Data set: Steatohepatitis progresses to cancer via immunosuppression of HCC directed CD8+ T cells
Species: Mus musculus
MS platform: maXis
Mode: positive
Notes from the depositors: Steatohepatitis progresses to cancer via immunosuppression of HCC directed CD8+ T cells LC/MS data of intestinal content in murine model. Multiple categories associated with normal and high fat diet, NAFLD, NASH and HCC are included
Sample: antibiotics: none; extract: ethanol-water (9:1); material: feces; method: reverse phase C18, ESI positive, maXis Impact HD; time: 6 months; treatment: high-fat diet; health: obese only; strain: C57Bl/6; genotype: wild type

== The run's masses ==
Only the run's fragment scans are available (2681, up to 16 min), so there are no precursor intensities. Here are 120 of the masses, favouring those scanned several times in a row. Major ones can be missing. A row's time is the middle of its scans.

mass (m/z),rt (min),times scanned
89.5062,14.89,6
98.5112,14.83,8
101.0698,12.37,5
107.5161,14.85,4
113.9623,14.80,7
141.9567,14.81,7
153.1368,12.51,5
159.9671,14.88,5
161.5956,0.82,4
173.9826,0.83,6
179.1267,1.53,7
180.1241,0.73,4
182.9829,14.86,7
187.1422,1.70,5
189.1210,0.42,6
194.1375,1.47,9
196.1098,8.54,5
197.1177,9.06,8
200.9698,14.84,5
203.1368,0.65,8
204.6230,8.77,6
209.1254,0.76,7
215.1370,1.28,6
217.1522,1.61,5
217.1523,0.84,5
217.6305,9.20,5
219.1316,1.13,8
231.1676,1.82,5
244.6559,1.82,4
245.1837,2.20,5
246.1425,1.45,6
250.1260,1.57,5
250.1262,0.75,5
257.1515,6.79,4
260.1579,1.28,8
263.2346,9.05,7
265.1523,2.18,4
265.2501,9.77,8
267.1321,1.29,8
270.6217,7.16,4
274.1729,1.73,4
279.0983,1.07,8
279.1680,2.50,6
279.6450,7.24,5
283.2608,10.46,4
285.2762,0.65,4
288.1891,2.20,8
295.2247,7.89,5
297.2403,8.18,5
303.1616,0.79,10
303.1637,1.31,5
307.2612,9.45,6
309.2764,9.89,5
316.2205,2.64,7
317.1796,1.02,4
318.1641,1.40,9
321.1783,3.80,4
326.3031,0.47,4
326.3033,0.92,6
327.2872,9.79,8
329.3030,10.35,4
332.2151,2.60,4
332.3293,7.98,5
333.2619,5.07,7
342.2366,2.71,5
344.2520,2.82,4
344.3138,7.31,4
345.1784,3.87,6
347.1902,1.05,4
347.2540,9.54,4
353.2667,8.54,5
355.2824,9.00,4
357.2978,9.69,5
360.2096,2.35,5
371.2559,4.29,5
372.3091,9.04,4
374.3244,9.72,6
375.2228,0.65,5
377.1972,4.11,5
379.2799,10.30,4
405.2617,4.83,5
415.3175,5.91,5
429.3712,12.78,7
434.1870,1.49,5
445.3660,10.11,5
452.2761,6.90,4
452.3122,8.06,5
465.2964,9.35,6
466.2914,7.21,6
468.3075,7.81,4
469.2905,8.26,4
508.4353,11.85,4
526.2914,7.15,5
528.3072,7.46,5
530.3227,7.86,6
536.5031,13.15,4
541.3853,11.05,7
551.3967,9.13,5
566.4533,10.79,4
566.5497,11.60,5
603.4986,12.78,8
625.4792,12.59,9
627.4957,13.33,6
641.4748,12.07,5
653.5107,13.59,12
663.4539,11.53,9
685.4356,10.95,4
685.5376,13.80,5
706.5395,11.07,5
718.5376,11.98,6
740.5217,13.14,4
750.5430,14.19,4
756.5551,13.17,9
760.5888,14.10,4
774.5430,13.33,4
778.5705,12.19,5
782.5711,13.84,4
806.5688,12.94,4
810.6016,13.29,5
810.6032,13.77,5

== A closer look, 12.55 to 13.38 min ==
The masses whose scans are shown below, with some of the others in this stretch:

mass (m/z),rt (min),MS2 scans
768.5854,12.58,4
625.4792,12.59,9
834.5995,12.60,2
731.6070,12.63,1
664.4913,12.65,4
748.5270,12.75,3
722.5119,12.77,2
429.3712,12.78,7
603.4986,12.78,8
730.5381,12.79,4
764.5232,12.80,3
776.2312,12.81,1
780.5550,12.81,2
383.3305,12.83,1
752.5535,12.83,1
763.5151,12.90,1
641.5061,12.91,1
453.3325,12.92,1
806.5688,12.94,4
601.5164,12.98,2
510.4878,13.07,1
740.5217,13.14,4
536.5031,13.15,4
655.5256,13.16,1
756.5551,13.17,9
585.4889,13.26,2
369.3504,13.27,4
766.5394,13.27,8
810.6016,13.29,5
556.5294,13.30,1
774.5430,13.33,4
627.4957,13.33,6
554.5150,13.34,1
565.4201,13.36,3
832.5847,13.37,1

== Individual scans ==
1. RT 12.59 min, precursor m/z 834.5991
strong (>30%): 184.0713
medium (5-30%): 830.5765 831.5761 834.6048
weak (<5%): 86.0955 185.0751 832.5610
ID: Lipid: PC 40:6 (C48H84NO8P, [M+H]+).
Fragment ions: m/z 184.0713 C5H15NO4P+

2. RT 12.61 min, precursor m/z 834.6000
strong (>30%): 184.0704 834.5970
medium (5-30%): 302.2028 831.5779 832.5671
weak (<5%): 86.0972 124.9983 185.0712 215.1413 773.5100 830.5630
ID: PC 40:6, C48H84NO8P, [M+H]+; phosphatidylcholine by its class-specific fragments. Sum composition; the individual chains are not resolved.
Fragment ions: m/z 834.5970 precursor; m/z 184.0704 C5H15NO4P+

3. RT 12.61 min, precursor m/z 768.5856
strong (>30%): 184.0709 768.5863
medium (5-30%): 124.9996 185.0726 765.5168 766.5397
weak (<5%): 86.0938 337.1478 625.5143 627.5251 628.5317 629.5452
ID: Lipid: PC O-36:4 (C44H82NO7P, [M+H]+).
Fragment ions: m/z 768.5863 precursor; m/z 184.0709 C5H15NO4P+; m/z 124.9996 C2H6O4P+

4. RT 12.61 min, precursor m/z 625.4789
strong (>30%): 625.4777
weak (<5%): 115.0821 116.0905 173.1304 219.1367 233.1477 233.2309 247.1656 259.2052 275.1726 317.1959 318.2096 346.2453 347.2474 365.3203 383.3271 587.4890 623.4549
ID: Composition C38H66NaO5+; not identified further. Another ion of the same compound would help confirm this. (p = 0.91).
Fragment ions: m/z 625.4777 precursor; m/z 365.3203 C27H41+; m/z 259.2052 C18H27O+; m/z 233.1477 C13H22NaO2+; m/z 219.1367 C14H19O2+; m/z 173.1304 C13H17+

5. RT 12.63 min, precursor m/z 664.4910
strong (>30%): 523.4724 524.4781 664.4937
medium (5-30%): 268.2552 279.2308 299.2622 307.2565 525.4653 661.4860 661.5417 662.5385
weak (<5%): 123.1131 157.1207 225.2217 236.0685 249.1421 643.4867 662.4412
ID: PE 30:0, C35H70NO8P, [M+H]+; phosphatidylethanolamine by its class-specific fragments. Sum composition; the individual chains are not resolved.
Fragment ions: m/z 279.2308 C18H31O2+; m/z 157.1207 C9H17O2+

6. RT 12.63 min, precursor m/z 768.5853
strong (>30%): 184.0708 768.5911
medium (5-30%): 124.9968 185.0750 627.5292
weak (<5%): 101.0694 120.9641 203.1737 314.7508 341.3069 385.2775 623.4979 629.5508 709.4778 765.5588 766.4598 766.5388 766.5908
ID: Level 3: PC O-36:4 | C44H82NO7P | [M+H]+.
Fragment ions: m/z 768.5911 precursor; m/z 627.5292 C41H71O4+; m/z 184.0708 C5H15NO4P+

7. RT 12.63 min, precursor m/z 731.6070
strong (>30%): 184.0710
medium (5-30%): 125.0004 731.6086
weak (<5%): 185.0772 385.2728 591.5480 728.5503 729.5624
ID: sphingomyelin; SM 36:1;O2; C41H83N2O6P; [M+H]+.
Fragment ions: m/z 184.0710 C5H15NO4P+

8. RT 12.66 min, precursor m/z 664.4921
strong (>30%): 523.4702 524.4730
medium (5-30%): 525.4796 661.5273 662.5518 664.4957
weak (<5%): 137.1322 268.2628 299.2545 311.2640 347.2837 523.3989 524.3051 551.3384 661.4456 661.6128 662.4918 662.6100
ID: Fragments are those of a phosphatidylethanolamine. Mass fits PE 30:0, C35H70NO8P, as [M+H]+. Only the total of carbons and double bonds is known.
Fragment ions: m/z 525.4796 C33H65O4+ (C2H6NO4P lost); m/z 523.4702 C33H63O4+ (C2H8NO4P lost); m/z 268.2628 C17H34NO+

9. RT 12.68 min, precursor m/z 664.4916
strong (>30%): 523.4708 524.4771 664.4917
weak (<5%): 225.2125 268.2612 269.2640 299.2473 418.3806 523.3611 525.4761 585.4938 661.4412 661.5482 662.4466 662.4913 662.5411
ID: Fragments are those of a phosphatidylethanolamine. Mass fits PE 30:0, C35H70NO8P, as [M+H]+.
Fragment ions: m/z 664.4917 precursor; m/z 523.4708 C33H63O4+ (C2H8NO4P lost)

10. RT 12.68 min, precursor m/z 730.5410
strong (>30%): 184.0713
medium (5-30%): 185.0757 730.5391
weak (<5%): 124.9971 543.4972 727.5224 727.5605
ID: Composition C40H77NO8P+; not identified further. (p = 1.00).
Fragment ions: m/z 730.5391 precursor; m/z 184.0713 C5H15NO4P+; m/z 124.9971 C2H6O4P+

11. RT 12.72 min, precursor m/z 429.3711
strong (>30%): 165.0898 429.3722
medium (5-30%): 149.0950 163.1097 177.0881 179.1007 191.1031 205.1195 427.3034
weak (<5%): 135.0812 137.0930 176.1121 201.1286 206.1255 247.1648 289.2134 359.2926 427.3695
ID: Composition C29H49O2+; not identified further. (p = 0.96).
Fragment ions: m/z 359.2926 C24H39O2+ (C5H10 lost); m/z 289.2134 C19H29O2+ (C10H20 lost); m/z 247.1648 C16H23O2+ (C13H26 lost); m/z 205.1195 C13H17O2+; m/z 191.1031 C12H15O2+; m/z 177.0881 C11H13O2+; m/z 165.0898 C10H13O2+; m/z 163.1097 C11H15O+; m/z 149.0950 C10H13O+

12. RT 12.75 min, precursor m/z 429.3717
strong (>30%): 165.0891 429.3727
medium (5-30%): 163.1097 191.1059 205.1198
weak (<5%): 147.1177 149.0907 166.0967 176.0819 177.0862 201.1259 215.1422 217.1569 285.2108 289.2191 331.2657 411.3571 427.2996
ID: Composition C29H49O2+; not identified further. (p = 0.98). Likely class: Prenol lipids.
Fragment ions: m/z 429.3727 precursor; m/z 411.3571 C29H47O+ (H2O lost); m/z 215.1422 C15H19O+; m/z 205.1198 C13H17O2+; m/z 201.1259 C14H17O+; m/z 191.1059 C12H15O2+; m/z 165.0891 C10H13O2+; m/z 163.1097 C11H15O+

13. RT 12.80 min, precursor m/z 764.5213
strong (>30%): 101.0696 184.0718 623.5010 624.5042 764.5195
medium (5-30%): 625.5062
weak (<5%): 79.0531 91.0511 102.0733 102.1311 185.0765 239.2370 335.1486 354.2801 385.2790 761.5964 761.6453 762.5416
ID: Composition C43H75NO8P+; not identified further. (p = 0.97).
Fragment ions: m/z 764.5195 precursor; m/z 623.5010 C41H67O4+ (C2H8NO4P lost); m/z 239.2370 C16H31O+; m/z 184.0718 C5H15NO4P+

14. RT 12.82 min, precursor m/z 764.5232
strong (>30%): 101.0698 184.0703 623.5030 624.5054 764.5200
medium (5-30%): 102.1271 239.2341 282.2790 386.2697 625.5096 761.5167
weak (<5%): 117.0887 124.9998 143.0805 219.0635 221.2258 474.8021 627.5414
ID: Composition C43H75NO8P+; not identified further. (p = 0.97).
Fragment ions: m/z 764.5200 precursor; m/z 624.5054 C37H71NO4P+ (C6H4O4 lost); m/z 623.5030 C41H67O4+ (C2H8NO4P lost); m/z 282.2790 C18H36NO+; m/z 239.2341 C16H31O+; m/z 184.0703 C5H15NO4P+; m/z 102.1271 C6H16N+

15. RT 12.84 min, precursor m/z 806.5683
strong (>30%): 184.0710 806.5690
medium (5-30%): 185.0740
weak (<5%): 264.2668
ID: PC 38:6, C46H80NO8P, [M+H]+; phosphatidylcholine by its class-specific fragments. Sum composition; the individual chains are not resolved.
Fragment ions: m/z 806.5690 precursor; m/z 184.0710 C5H15NO4P+

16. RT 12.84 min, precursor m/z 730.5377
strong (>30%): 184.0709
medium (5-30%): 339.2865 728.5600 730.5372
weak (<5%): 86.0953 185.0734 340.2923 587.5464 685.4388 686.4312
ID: Fragments are those of a phosphatidylcholine. Mass fits PC 32:2, C40H76NO8P, as [M+H]+. Sum composition; the individual chains are not resolved.
Fragment ions: m/z 730.5372 precursor; m/z 339.2865 C21H39O3+; m/z 184.0709 C5H15NO4P+

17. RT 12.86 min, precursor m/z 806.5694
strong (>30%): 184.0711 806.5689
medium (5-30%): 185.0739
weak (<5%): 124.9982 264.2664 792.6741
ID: [M+H]+ of PC 38:6, C46H80NO8P (rule-based lipid annotation). Sum composition; the individual chains are not resolved.
Fragment ions: m/z 806.5689 precursor; m/z 184.0711 C5H15NO4P+

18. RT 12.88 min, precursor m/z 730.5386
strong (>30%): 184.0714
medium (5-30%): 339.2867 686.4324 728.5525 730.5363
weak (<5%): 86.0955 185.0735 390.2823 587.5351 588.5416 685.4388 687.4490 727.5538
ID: [M+H]+ of PC 32:2, C40H76NO8P (rule-based lipid annotation).
Fragment ions: m/z 730.5363 precursor; m/z 339.2867 C21H39O3+; m/z 184.0714 C5H15NO4P+

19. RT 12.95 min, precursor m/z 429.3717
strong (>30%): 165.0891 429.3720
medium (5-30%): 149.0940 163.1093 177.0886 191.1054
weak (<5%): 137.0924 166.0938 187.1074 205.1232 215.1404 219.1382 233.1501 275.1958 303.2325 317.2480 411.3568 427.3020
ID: Composition C29H49O2+; not identified further. (p = 0.99). Likely class: Prenol lipids.
Fragment ions: m/z 429.3720 precursor; m/z 411.3568 C29H47O+ (H2O lost); m/z 275.1958 C18H27O2+ (C11H22 lost); m/z 233.1501 C15H21O2+ (C14H28 lost); m/z 215.1404 C15H19O+; m/z 191.1054 C12H15O2+; m/z 177.0886 C11H13O2+; m/z 165.0891 C10H13O2+; m/z 163.1093 C11H15O+; m/z 149.0940 C10H13O+
Chance of each structure: Cc1c(C)c2c(c(C)c1O)C=CC(C)(CCCC(C)CCCC(C)CCCC(C)C)O2 as [M+H]+, p=12%; Tocopherylquinone, CC1=C(C)C(=O)C(CCC(C)(O)CCCC(C)CCCC(C)CCCC(C)C)=C(C)C1=O as [M+H-H2O]+, p=9%; Cc1c(C)c2c(c(C)c1O)CCC(C)(CCCC(C)CCCC(C)CCCC(C)(C)O)O2 as [M+H-H2O]+, p=4%; 13-hydroxy-alpha-tocopherol, Cc1c(C)c2c(c(C)c1O)CCC(C)(CCCC(C)CCCC(C)CCCC(C)CO)O2 as [M+H-H2O]+, p=3%; not listed, p=72%

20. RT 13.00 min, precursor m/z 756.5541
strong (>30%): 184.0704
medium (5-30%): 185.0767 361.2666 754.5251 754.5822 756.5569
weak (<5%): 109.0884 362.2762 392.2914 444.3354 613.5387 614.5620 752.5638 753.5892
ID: Lipid: PC 34:3 (C42H78NO8P, [M+H]+). Sum composition; the individual chains are not resolved.
Fragment ions: m/z 361.2666 C23H37O3+; m/z 184.0704 C5H15NO4P+

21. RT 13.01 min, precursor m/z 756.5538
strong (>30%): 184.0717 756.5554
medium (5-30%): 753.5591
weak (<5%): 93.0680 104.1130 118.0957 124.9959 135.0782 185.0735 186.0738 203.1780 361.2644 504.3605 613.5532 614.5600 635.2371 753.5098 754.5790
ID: Lipid: PC 34:3 (C42H78NO8P, [M+H]+).
Fragment ions: m/z 756.5554 precursor; m/z 184.0717 C5H15NO4P+

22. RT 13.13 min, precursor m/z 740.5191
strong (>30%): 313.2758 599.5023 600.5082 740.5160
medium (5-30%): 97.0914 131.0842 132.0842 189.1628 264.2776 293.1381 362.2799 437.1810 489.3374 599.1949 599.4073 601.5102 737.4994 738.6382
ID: Lipid: PE 36:4 (C41H74NO8P, [M+H]+). Only the total of carbons and double bonds is known.
Fragment ions: m/z 740.5160 precursor; m/z 599.5023 C39H67O4+ (C2H8NO4P lost); m/z 189.1628 C14H21+; m/z 131.0842 C10H11+

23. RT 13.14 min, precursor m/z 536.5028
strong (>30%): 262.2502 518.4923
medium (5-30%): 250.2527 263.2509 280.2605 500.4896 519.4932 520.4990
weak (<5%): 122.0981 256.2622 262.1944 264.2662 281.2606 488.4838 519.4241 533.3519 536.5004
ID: Likely formula C34H65NO3 ([M+H]+, ion C34H66NO3+). (p = 0.98).
Fragment ions: m/z 536.5004 precursor; m/z 518.4923 C34H64NO2+ (H2O lost); m/z 280.2605 C18H34NO+; m/z 264.2662 C18H34N+; m/z 262.2502 C18H32N+; m/z 250.2527 C17H32N+

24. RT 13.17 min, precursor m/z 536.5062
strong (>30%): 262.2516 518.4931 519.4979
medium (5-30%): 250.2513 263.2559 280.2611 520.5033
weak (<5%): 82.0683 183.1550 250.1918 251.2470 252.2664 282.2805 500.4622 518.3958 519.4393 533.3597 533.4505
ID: Likely formula C34H65NO3 ([M+H]+, ion C34H66NO3+). (p = 0.97).
Fragment ions: m/z 518.4931 C34H64NO2+ (H2O lost); m/z 280.2611 C18H34NO+; m/z 262.2516 C18H32N+; m/z 250.2513 C17H32N+

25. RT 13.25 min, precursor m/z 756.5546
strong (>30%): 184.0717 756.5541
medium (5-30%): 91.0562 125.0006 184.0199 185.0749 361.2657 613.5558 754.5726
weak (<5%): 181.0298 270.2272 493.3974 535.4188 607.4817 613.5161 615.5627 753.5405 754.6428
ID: PC 34:3, C42H78NO8P, [M+H]+; phosphatidylcholine by its class-specific fragments. Sum composition; the individual chains are not resolved.
Fragment ions: m/z 756.5541 precursor; m/z 493.3974 C27H58O5P+; m/z 184.0717 C5H15NO4P+

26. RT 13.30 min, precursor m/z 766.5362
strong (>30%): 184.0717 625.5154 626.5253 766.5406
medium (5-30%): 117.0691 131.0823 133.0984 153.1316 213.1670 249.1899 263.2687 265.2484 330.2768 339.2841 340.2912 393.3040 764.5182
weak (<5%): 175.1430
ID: Composition C43H77NO8P+; not identified further. (p = 0.98).
Fragment ions: m/z 625.5154 C41H69O4+ (C2H8NO4P lost); m/z 339.2841 C21H39O3+; m/z 330.2768 C22H36NO+; m/z 265.2484 C18H33O+; m/z 263.2687 C19H35+; m/z 184.0717 C5H15NO4P+; m/z 133.0984 C10H13+; m/z 117.0691 C9H9+

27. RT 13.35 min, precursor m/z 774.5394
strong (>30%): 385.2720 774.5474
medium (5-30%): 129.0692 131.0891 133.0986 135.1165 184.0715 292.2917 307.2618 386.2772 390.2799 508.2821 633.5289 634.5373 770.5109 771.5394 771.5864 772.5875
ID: Composition C45H77NO7P+; not identified further. (p = 0.98).
Fragment ions: m/z 633.5289 C40H74O3P+ (C5H3NO4 lost); m/z 508.2821 C27H43NO6P+; m/z 385.2720 C25H37O3+; m/z 307.2618 C20H35O2+; m/z 184.0715 C5H15NO4P+; m/z 135.1165 C10H15+; m/z 133.0986 C10H13+; m/z 129.0692 C10H9+

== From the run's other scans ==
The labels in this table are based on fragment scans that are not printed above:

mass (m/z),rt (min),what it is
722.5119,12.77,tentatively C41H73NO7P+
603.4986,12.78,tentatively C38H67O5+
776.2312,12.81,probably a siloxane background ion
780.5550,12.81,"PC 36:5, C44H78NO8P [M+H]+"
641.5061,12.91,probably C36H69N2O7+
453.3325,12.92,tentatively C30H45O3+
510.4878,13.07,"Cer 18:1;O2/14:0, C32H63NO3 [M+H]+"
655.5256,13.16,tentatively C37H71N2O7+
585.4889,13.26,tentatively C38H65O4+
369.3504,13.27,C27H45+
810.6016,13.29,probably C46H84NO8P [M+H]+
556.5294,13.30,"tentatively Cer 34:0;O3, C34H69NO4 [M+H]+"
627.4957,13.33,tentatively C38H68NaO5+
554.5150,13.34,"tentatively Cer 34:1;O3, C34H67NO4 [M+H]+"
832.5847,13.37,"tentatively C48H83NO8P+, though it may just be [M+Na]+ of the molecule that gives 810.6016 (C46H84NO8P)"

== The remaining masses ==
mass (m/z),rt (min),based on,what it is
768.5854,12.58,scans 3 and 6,"PC O-36:4, C44H82NO7P [M+H]+"
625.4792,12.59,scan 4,probably C38H66NaO5+
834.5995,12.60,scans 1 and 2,"PC 40:6, C48H84NO8P [M+H]+"
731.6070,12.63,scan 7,"SM 36:1;O2, C41H83N2O6P [M+H]+"
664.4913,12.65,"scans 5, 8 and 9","PE 30:0, C35H70NO8P [M+H]+"
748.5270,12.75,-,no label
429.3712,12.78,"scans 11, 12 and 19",C29H49O2+
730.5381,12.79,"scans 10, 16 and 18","PC 32:2, C40H76NO8P [M+H]+"
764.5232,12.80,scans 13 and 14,C43H75NO8P+
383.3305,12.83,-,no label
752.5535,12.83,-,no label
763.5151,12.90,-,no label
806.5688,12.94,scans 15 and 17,"PC 38:6, C46H80NO8P [M+H]+"
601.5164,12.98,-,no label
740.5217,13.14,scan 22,"PE 36:4, C41H74NO8P [M+H]+"
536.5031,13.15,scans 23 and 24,probably C34H65NO3 [M+H]+
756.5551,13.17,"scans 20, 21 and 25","PC 34:3, C42H78NO8P [M+H]+"
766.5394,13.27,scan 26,C43H77NO8P+
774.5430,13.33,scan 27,C45H77NO7P+
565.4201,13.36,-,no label